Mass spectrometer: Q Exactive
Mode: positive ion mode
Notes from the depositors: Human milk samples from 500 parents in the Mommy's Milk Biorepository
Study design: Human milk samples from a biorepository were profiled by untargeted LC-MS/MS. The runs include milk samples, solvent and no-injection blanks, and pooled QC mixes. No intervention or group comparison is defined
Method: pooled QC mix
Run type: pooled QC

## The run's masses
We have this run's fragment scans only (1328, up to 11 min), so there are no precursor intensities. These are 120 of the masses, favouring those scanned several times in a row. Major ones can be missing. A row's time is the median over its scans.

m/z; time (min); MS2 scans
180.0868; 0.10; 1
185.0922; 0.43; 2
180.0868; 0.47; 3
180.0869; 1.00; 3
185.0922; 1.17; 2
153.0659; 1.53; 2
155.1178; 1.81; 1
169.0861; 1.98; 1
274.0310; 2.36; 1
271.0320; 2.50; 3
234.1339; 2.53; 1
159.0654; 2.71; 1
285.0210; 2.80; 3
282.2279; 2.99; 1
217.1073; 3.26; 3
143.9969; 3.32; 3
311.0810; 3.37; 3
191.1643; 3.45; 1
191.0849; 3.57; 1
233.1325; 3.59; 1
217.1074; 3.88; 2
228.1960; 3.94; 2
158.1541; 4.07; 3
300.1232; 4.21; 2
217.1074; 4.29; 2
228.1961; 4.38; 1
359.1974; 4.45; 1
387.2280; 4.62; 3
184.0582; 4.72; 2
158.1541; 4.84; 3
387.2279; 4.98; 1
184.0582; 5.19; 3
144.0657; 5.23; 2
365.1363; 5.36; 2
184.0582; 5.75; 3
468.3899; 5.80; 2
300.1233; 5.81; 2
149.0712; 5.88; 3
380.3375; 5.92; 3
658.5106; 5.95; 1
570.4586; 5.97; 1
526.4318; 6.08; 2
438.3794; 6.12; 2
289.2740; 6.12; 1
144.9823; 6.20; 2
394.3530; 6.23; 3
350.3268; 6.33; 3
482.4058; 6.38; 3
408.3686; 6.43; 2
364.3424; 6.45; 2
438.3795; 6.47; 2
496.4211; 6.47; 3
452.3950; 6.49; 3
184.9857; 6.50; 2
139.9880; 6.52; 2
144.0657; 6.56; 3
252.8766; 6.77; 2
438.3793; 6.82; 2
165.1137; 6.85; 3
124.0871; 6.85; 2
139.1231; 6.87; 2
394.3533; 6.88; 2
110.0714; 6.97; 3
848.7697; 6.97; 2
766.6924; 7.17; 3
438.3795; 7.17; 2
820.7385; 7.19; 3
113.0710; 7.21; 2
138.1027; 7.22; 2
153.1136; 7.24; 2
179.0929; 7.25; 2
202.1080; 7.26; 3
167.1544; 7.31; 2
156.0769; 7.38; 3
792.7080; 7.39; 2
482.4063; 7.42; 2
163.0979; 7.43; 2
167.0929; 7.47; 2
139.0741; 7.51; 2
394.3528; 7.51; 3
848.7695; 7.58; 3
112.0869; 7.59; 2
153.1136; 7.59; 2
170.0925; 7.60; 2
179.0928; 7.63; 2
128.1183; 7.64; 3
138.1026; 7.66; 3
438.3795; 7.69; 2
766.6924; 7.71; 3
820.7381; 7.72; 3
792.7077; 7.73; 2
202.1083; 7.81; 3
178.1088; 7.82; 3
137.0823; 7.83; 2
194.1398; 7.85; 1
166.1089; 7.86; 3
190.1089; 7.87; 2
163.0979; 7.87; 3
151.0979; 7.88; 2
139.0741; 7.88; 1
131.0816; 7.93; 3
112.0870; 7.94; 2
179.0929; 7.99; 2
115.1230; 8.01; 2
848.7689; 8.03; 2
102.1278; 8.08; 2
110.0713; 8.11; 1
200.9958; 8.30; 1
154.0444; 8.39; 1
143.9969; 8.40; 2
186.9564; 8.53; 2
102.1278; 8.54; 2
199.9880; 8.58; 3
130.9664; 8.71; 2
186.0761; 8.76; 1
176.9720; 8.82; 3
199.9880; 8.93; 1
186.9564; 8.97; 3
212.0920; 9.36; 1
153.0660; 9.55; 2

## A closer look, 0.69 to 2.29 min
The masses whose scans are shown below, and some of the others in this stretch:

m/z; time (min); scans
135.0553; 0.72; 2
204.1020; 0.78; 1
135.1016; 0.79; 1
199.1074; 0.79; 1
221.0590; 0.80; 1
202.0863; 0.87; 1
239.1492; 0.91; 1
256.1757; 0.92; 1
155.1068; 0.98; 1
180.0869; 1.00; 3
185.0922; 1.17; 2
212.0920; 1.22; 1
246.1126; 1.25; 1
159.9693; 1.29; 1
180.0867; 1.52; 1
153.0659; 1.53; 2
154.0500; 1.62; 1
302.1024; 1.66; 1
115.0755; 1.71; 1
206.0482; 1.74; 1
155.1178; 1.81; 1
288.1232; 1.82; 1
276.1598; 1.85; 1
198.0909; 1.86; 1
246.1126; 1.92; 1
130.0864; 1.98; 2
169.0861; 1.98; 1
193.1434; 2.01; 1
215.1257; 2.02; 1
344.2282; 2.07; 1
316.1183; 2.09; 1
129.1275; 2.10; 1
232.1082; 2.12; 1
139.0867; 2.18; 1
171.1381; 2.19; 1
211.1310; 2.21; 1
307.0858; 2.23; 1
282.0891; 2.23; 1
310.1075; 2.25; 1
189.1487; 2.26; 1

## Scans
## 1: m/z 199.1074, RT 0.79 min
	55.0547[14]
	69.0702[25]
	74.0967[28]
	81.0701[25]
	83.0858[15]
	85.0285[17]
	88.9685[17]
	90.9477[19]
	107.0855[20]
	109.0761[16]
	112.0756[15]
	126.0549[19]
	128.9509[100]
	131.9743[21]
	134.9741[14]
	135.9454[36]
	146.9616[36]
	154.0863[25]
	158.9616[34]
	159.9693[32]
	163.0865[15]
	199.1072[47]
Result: Mass differences fit 2 H2O to 163.0865, CH3NO to 154.0863. Tentative composition C9H15N2O3+. This scan alone may not settle the call.

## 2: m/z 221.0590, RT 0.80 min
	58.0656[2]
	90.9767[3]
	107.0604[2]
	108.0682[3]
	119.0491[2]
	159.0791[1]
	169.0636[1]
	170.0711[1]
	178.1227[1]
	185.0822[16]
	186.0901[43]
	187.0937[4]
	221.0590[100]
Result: Assigned ions: 185.0822 C10H9N4+, 107.0604 C6H7N2+. Likely formula C10H9ClN4 ([M+H]+, ion C10H10ClN4+). (p = 0.92).
Chance of each structure for C10H9ClN4 [M+H]+:
  4-N-(5-chloropyrimidin-2-yl)benzene-1,4-diamine, Nc1ccc(Nc2ncc(Cl)cn2)cc1, p=27%
  Nc1ccc(Nc2nccc(Cl)n2)cc1 (in silico), p=12%
  4-N-(6-chloropyridazin-3-yl)benzene-1,4-diamine, Nc1ccc(Nc2ccc(Cl)nn2)cc1, p=3%
  not listed, p=58%

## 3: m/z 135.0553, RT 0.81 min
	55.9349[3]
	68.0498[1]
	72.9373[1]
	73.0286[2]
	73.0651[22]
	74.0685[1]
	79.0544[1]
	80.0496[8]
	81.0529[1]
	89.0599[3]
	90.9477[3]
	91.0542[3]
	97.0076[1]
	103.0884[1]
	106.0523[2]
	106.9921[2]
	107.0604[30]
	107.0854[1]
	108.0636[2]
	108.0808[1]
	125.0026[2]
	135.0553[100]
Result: Assigned product ions: 107.0604 C6H7N2+, 80.0496 C5H6N+. Ion formula C7H7N2O+; adduct and structure open. (p = 1.00)

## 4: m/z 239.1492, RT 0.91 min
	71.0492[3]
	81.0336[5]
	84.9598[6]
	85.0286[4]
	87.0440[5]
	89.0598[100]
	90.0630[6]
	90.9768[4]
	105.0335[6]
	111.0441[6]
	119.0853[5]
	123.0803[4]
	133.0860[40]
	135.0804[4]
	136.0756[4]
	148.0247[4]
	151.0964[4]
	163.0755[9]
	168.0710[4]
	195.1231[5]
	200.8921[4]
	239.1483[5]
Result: Peaks explained: 133.0860 C6H13O3+, 111.0441 C6H7O2+, 105.0335 C7H5O+, 89.0598 C4H9O2+. Tentatively pentaethylene glycol, OCCOCCOCCOCCOCCO or a related isomer (C10H22O6, [M+H]+). (p = 0.58).
Chance of each structure for C10H22O6 [M+H]+:
  pentaethylene glycol, OCCOCCOCCOCCOCCO, p=43%
  not listed, p=57%

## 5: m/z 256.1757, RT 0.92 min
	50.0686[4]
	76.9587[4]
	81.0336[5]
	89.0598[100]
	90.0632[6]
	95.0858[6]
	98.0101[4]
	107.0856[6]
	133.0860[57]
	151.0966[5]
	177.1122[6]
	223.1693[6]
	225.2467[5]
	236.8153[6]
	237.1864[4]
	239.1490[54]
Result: Elutes with scan 4, and together they fit one molecule, C10H22O6, as [M+H]+ there and [M+NH4]+ here. Mass differences fit NH3 to 239.1490. Fragment formulas: 239.1490 C10H23O6+, 177.1122 C8H17O4+, 133.0860 C6H13O3+, 107.0856 C8H11+, 95.0858 C7H11+, 89.0598 C4H9O2+. Likely pentaethylene glycol, OCCOCCOCCOCCOCCO (C10H22O6, [M+NH4]+). (p = 0.89). Likely class: Organooxygen compounds.
Chance of each structure for C10H22O6 [M+NH4]+:
  pentaethylene glycol, OCCOCCOCCOCCOCCO, p=89%
  not listed, p=11%

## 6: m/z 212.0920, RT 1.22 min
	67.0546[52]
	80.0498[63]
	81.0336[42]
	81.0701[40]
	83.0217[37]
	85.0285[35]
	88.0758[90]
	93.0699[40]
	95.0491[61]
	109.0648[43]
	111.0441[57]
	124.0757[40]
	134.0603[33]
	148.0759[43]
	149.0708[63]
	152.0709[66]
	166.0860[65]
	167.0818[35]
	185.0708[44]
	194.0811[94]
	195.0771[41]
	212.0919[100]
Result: Peaks explained: 194.0811 C10H12NO3+, 152.0709 C8H10NO2+, 88.0758 C4H10NO+. Likely formula C10H13NO4 ([M+H]+, ion C10H14NO4+). (p = 0.77).
Chance of each structure for C10H13NO4 [M+H]+:
  Farinomalein, CC(C)C1=CC(=O)N(CCC(=O)O)C1=O, p=6%
  CC12C(=O)N(O)C(=O)C1(C)C1CCC2O1, p=3%
  O=C(O)CCC12CCC(=O)N1C(=O)CC2, p=3%
  not listed, p=88%

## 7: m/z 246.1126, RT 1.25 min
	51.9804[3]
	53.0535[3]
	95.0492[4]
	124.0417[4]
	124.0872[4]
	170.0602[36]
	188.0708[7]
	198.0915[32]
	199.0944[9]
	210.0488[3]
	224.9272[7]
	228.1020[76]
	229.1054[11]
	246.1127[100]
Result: Assigned product ions: 228.1020 C14H14NO2+, 198.0915 C13H12NO+, 188.0708 C11H10NO2+, 170.0602 C11H8NO+, 95.0492 C6H7O+. Ion formula C14H16NO3+; adduct and structure open. (p = 1.00)

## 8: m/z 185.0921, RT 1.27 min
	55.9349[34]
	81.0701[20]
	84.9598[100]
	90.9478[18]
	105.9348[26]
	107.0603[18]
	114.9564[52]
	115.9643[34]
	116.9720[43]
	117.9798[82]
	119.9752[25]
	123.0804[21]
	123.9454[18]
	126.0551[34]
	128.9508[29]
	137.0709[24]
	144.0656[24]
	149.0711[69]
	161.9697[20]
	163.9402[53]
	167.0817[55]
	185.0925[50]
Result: Mass differences fit H2O to 167.0817, 2 H2O to 149.0711. Assigned product ions: 167.0817 C8H11N2O2+, 149.0711 C8H9N2O+, 144.0656 C6H10NO3+, 126.0551 C6H8NO2+. Ion formula C8H13N2O3+; adduct and structure open. Much of the strong signal is not assigned to this ion.

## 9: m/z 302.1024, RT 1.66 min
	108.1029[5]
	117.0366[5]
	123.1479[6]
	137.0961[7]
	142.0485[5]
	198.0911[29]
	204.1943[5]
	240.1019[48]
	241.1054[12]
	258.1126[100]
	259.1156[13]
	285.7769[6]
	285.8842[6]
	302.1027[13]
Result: Mass differences fit CO2 to 258.1126. Formula candidates: C16H16NO5+, score 0.93. Top candidate: [M+H]+ of C16H15NO5. Assuming C16H16NO5+: fragments: 258.1126 C15H16NO3+, 240.1019 C15H14NO2+.

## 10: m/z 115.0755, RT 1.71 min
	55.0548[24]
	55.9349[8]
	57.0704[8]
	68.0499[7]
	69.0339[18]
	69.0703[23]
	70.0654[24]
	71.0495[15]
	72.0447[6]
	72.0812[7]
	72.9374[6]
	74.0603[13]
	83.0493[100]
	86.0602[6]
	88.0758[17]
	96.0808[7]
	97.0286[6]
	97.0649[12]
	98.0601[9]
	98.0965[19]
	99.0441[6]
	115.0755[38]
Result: Mass differences fit CH4O to 83.0493, CH2O2 to 69.0703, C2H6O to 69.0339, C2H4O2 to 55.0548. Fragments with one fitting formula: 83.0493 C5H7O+, 71.0495 C4H7O+, 70.0654 C4H8N+, 69.0703 C5H9+, 69.0339 C4H5O+.

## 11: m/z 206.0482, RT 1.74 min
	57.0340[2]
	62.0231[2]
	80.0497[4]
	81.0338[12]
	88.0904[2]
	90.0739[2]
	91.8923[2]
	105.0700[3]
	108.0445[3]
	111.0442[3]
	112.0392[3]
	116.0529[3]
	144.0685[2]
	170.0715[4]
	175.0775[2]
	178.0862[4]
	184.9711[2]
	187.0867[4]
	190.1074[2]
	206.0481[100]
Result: Mass differences fit HCl to 170.0715. Fragments with one fitting formula: 170.0715 C10H8N3+, 112.0392 C5H6NO2+, 111.0442 C6H7O2+, 81.0338 C5H5O+, 80.0497 C5H6N+.

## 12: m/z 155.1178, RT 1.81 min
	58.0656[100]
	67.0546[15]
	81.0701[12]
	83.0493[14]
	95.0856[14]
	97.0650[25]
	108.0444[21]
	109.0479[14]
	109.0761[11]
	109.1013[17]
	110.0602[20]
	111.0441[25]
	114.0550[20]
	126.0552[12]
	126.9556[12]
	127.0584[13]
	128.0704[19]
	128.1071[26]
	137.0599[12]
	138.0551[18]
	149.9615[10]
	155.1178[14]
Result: Mass differences fit HCN to 128.1071, C2H7N to 110.0602, C2H6O to 109.0761. Peaks explained: 128.1071 C7H14NO+, 110.0602 C6H8NO+, 97.0650 C6H9O+, 58.0656 C3H8N+. Likely formula C8H14N2O ([M+H]+, ion C8H15N2O+). (p = 0.71)

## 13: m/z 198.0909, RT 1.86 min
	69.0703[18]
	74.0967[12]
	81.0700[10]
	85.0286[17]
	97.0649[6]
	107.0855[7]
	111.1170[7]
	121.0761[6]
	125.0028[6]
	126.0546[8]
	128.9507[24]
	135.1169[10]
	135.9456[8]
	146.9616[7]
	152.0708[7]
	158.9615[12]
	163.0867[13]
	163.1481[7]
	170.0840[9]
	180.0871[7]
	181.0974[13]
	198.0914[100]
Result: Fragments with one fitting formula: 135.1169 C10H15+, 107.0855 C8H11+, 81.0700 C6H9+, 74.0967 C4H12N+, 69.0703 C5H9+.

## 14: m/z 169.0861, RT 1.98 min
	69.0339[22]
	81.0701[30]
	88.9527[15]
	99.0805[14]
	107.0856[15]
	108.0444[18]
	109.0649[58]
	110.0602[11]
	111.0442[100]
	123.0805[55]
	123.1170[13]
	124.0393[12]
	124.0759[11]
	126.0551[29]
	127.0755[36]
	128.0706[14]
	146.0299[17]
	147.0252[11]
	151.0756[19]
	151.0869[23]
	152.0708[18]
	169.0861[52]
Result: Mass differences fit H2O to 151.0756, C2H2O to 127.0755, CH2O2 to 123.0805, C2H4O2 to 109.0649. Assigned ions: 123.0805 C8H11O+, 111.0442 C6H7O2+, 109.0649 C7H9O+. Likely formula C9H12O3 ([M+H]+, ion C9H13O3+). (p = 0.79).
Chance of each structure for C9H12O3 [M+H]+:
  methylhexahydrophthalic anhydride, CC12CCCCC1C(=O)OC2=O, p=14%
  2-(3-oxobutyl)cyclopentane-1,3-dione, CC(=O)CCC1C(=O)CCC1=O, p=9%
  not listed, p=77%

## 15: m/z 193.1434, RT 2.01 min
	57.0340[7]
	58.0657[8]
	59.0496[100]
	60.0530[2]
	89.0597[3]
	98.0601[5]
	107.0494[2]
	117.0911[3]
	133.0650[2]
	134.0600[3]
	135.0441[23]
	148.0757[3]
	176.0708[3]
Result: Assigned ions: 59.0496 C3H7O+, 57.0340 C3H5O+. Likely formula C9H20O4 ([M+H]+, ion C9H21O4+). (p = 0.97). Likely class: Organooxygen compounds.
Chance of each structure for C9H20O4 [M+H]+:
  2-[2-(2-hydroxypropoxy)propoxy]propan-1-ol, CC(O)COC(C)COC(C)CO, p=34%
  3-[3-(3-hydroxypropoxy)propoxy]propan-1-ol, OCCCOCCCOCCCO, p=28%
  1-[2-(2-hydroxypropoxy)propoxy]propan-2-ol, CC(O)COCC(C)OCC(C)O, p=5%
  not listed, p=33%

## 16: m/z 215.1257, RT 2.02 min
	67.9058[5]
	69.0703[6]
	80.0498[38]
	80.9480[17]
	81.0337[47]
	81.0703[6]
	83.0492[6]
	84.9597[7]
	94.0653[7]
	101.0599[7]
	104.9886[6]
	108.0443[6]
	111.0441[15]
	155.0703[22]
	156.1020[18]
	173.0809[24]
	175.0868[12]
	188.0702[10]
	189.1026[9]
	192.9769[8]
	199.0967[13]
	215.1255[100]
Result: Appears at about the same time as scan 15, and together they fit one molecule, C9H20O4, as [M+H]+ there and [M+Na]+ here. So this ion is probably C9H20NaO4+.

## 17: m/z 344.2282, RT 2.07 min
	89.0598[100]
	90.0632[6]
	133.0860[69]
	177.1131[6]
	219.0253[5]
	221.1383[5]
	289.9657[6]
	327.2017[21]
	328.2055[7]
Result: Assigned ions: 133.0860 C6H13O3+, 89.0598 C4H9O2+. heptaethylene glycol, OCCOCCOCCOCCOCCOCCOCCO or a close isomer (C14H30O8, [M+NH4]+). (p = 0.97). Likely class: Organooxygen compounds.
Chance of each structure for C14H30O8 [M+NH4]+:
  heptaethylene glycol, OCCOCCOCCOCCOCCOCCOCCO, p=48%
  not listed, p=52%

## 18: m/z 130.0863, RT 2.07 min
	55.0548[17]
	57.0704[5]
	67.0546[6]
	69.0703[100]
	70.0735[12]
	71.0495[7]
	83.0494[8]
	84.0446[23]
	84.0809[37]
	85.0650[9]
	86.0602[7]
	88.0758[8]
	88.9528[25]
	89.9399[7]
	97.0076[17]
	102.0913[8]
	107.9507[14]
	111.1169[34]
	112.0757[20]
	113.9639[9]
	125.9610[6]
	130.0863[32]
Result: Fragments: 84.0809 C5H10N+, 84.0446 C4H6NO+, 69.0703 C5H9+. Ion formula C6H12NO2+; adduct and structure open. (p = 0.99)

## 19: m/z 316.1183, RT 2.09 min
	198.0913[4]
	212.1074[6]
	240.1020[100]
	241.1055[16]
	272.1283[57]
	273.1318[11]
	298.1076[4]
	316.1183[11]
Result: Fragment formulas: 272.1283 C16H18NO3+, 240.1020 C15H14NO2+. Tentative composition C17H18NO5+. (p = 0.52)

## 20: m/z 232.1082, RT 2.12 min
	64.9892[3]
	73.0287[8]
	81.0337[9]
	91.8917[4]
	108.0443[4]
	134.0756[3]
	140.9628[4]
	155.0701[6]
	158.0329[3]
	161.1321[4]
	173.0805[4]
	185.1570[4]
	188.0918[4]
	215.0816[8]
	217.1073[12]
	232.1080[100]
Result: Mass differences fit NH3 to 215.0816. Peaks explained: 215.0816 C12H11N2O2+, 81.0337 C5H5O+, 73.0287 C3H5O2+. Likely formula C12H13N3O2 ([M+H]+, ion C12H14N3O2+).

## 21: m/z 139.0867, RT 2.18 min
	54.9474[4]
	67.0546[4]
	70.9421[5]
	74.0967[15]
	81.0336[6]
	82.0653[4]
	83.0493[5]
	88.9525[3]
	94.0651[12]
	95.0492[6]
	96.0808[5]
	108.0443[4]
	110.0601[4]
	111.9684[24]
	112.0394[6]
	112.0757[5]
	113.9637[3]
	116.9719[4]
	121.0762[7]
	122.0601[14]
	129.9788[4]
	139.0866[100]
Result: Mass differences fit NH3 to 122.0601, H2O to 121.0762, HCN to 112.0757, CH3NO to 94.0651. Peaks explained: 122.0601 C7H8NO+, 121.0762 C7H9N2+, 112.0757 C6H10NO+, 95.0492 C6H7O+, 94.0651 C6H8N+, 81.0336 C5H5O+. Ion formula C7H11N2O+; adduct and structure open. (p = 0.99)

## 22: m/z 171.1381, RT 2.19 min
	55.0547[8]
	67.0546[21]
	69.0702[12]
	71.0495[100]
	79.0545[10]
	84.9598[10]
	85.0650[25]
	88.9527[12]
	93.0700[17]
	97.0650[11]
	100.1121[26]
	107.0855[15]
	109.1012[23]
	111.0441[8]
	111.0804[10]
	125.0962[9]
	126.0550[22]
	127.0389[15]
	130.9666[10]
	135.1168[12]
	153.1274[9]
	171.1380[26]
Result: Peaks explained: 109.1012 C8H13+, 85.0650 C5H9O+, 71.0495 C4H7O+. Likely formula C10H18O2 ([M+H]+, ion C10H19O2+). (p = 0.93)

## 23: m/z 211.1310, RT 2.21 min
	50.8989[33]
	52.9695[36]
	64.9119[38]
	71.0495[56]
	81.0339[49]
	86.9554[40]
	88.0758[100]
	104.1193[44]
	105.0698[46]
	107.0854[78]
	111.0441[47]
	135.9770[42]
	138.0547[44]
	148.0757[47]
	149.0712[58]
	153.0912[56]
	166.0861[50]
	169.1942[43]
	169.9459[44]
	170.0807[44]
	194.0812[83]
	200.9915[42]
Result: Tentative composition C10H20NaO3+. This ion alone may not settle the call. Much of the strong signal is not assigned to this ion.

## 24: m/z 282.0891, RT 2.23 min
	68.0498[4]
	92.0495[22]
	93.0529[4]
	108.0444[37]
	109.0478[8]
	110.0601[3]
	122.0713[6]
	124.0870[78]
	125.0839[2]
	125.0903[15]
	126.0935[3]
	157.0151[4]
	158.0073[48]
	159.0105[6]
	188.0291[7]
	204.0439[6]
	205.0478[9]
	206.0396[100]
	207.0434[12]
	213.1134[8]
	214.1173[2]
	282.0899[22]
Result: Fragments with one fitting formula: 124.0870 C6H10N3+, 122.0713 C6H8N3+, 108.0444 C6H6NO+, 92.0495 C6H6N+.

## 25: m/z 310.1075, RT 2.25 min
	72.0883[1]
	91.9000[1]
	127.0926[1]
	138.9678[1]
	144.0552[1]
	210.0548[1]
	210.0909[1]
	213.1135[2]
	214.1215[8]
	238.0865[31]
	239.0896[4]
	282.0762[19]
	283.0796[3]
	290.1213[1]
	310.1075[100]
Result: Mass differences fit C2H4 to 282.0762. Formula candidates: C18H16NO4+, score 0.84. Top candidate: [M+H]+ of C18H15NO4. Assuming C18H16NO4+: assigned ions: 282.0762 C16H12NO4+, 238.0865 C15H12NO2+.

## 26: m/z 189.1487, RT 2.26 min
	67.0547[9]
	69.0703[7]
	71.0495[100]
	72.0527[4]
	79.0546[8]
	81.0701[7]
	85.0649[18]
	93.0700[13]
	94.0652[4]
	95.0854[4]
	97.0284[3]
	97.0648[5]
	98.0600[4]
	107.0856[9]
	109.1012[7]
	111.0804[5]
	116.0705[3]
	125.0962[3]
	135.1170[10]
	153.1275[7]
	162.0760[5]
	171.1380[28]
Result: Likely formula C10H20O3 ([M+H]+, ion C10H21O3+). (p = 0.95)

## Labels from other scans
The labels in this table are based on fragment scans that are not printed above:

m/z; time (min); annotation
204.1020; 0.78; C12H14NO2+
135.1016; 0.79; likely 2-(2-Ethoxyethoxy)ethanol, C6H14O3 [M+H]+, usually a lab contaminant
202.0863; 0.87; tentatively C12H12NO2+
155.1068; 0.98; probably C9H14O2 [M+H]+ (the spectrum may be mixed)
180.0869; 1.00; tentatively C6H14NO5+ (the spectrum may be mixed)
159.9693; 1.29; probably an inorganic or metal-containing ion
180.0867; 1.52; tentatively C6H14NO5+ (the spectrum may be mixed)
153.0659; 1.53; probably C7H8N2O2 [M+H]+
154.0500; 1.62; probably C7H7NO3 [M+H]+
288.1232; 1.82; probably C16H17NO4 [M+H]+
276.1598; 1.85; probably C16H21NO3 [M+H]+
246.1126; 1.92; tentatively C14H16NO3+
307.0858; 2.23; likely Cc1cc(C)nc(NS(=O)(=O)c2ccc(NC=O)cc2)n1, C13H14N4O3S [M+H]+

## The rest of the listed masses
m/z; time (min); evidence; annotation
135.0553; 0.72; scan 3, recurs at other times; C7H7N2O+ (perhaps background, or a peak's tail)
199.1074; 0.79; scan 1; tentatively C9H15N2O3+
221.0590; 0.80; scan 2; probably C10H9ClN4 [M+H]+
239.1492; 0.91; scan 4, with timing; probably [M+H]+ of the molecule that gives 256.1757 (likely pentaethylene glycol), usually a lab contaminant
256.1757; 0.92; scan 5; likely pentaethylene glycol, C10H22O6 [M+NH4]+, usually a lab contaminant
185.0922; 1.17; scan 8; probably C8H13N2O3+ (the spectrum may be mixed)
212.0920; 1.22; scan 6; probably C10H13NO4 [M+H]+
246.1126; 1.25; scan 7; C14H16NO3+
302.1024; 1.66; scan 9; unlabelled
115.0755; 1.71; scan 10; unlabelled
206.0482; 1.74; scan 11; unlabelled
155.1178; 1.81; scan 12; probably C8H14N2O [M+H]+
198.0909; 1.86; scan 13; unlabelled
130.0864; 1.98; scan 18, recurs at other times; C6H12NO2+ (perhaps background, or a peak's tail)
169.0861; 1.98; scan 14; probably C9H12O3 [M+H]+
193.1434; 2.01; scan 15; probably C9H20O4 [M+H]+
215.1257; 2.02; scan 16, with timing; probably [M+Na]+ of the molecule that gives 193.1434 (C9H20O4)
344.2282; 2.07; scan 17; heptaethylene glycol or an isomer, C14H30O8 [M+NH4]+, usually a lab contaminant
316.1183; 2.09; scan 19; tentatively C17H18NO5+
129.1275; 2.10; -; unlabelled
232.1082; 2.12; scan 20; probably C12H13N3O2 [M+H]+
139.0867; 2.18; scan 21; C7H11N2O+
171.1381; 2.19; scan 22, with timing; probably [M+H-H2O]+ of the molecule that gives 189.1487 (C10H20O3)
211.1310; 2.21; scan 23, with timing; probably [M+Na]+ of the molecule that gives 189.1487 (C10H20O3)
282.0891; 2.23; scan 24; unlabelled
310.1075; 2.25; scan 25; unlabelled
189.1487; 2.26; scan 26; probably C10H20O3 [M+H]+

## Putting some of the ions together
- At 0.92 min, 2 masses probably come from one molecule, likely pentaethylene glycol (C10H22O6), usually a lab contaminant: 256.1757 [M+NH4]+ and 239.1492 [M+H]+.
- At 2.01 min, 2 masses probably come from one molecule, C9H20O4: 193.1434 [M+H]+ and 215.1257 [M+Na]+.
- At 2.26 min, 3 masses probably come from one molecule, C10H20O3: 189.1487 [M+H]+, 211.1310 [M+Na]+ and 171.1381 [M+H-H2O]+.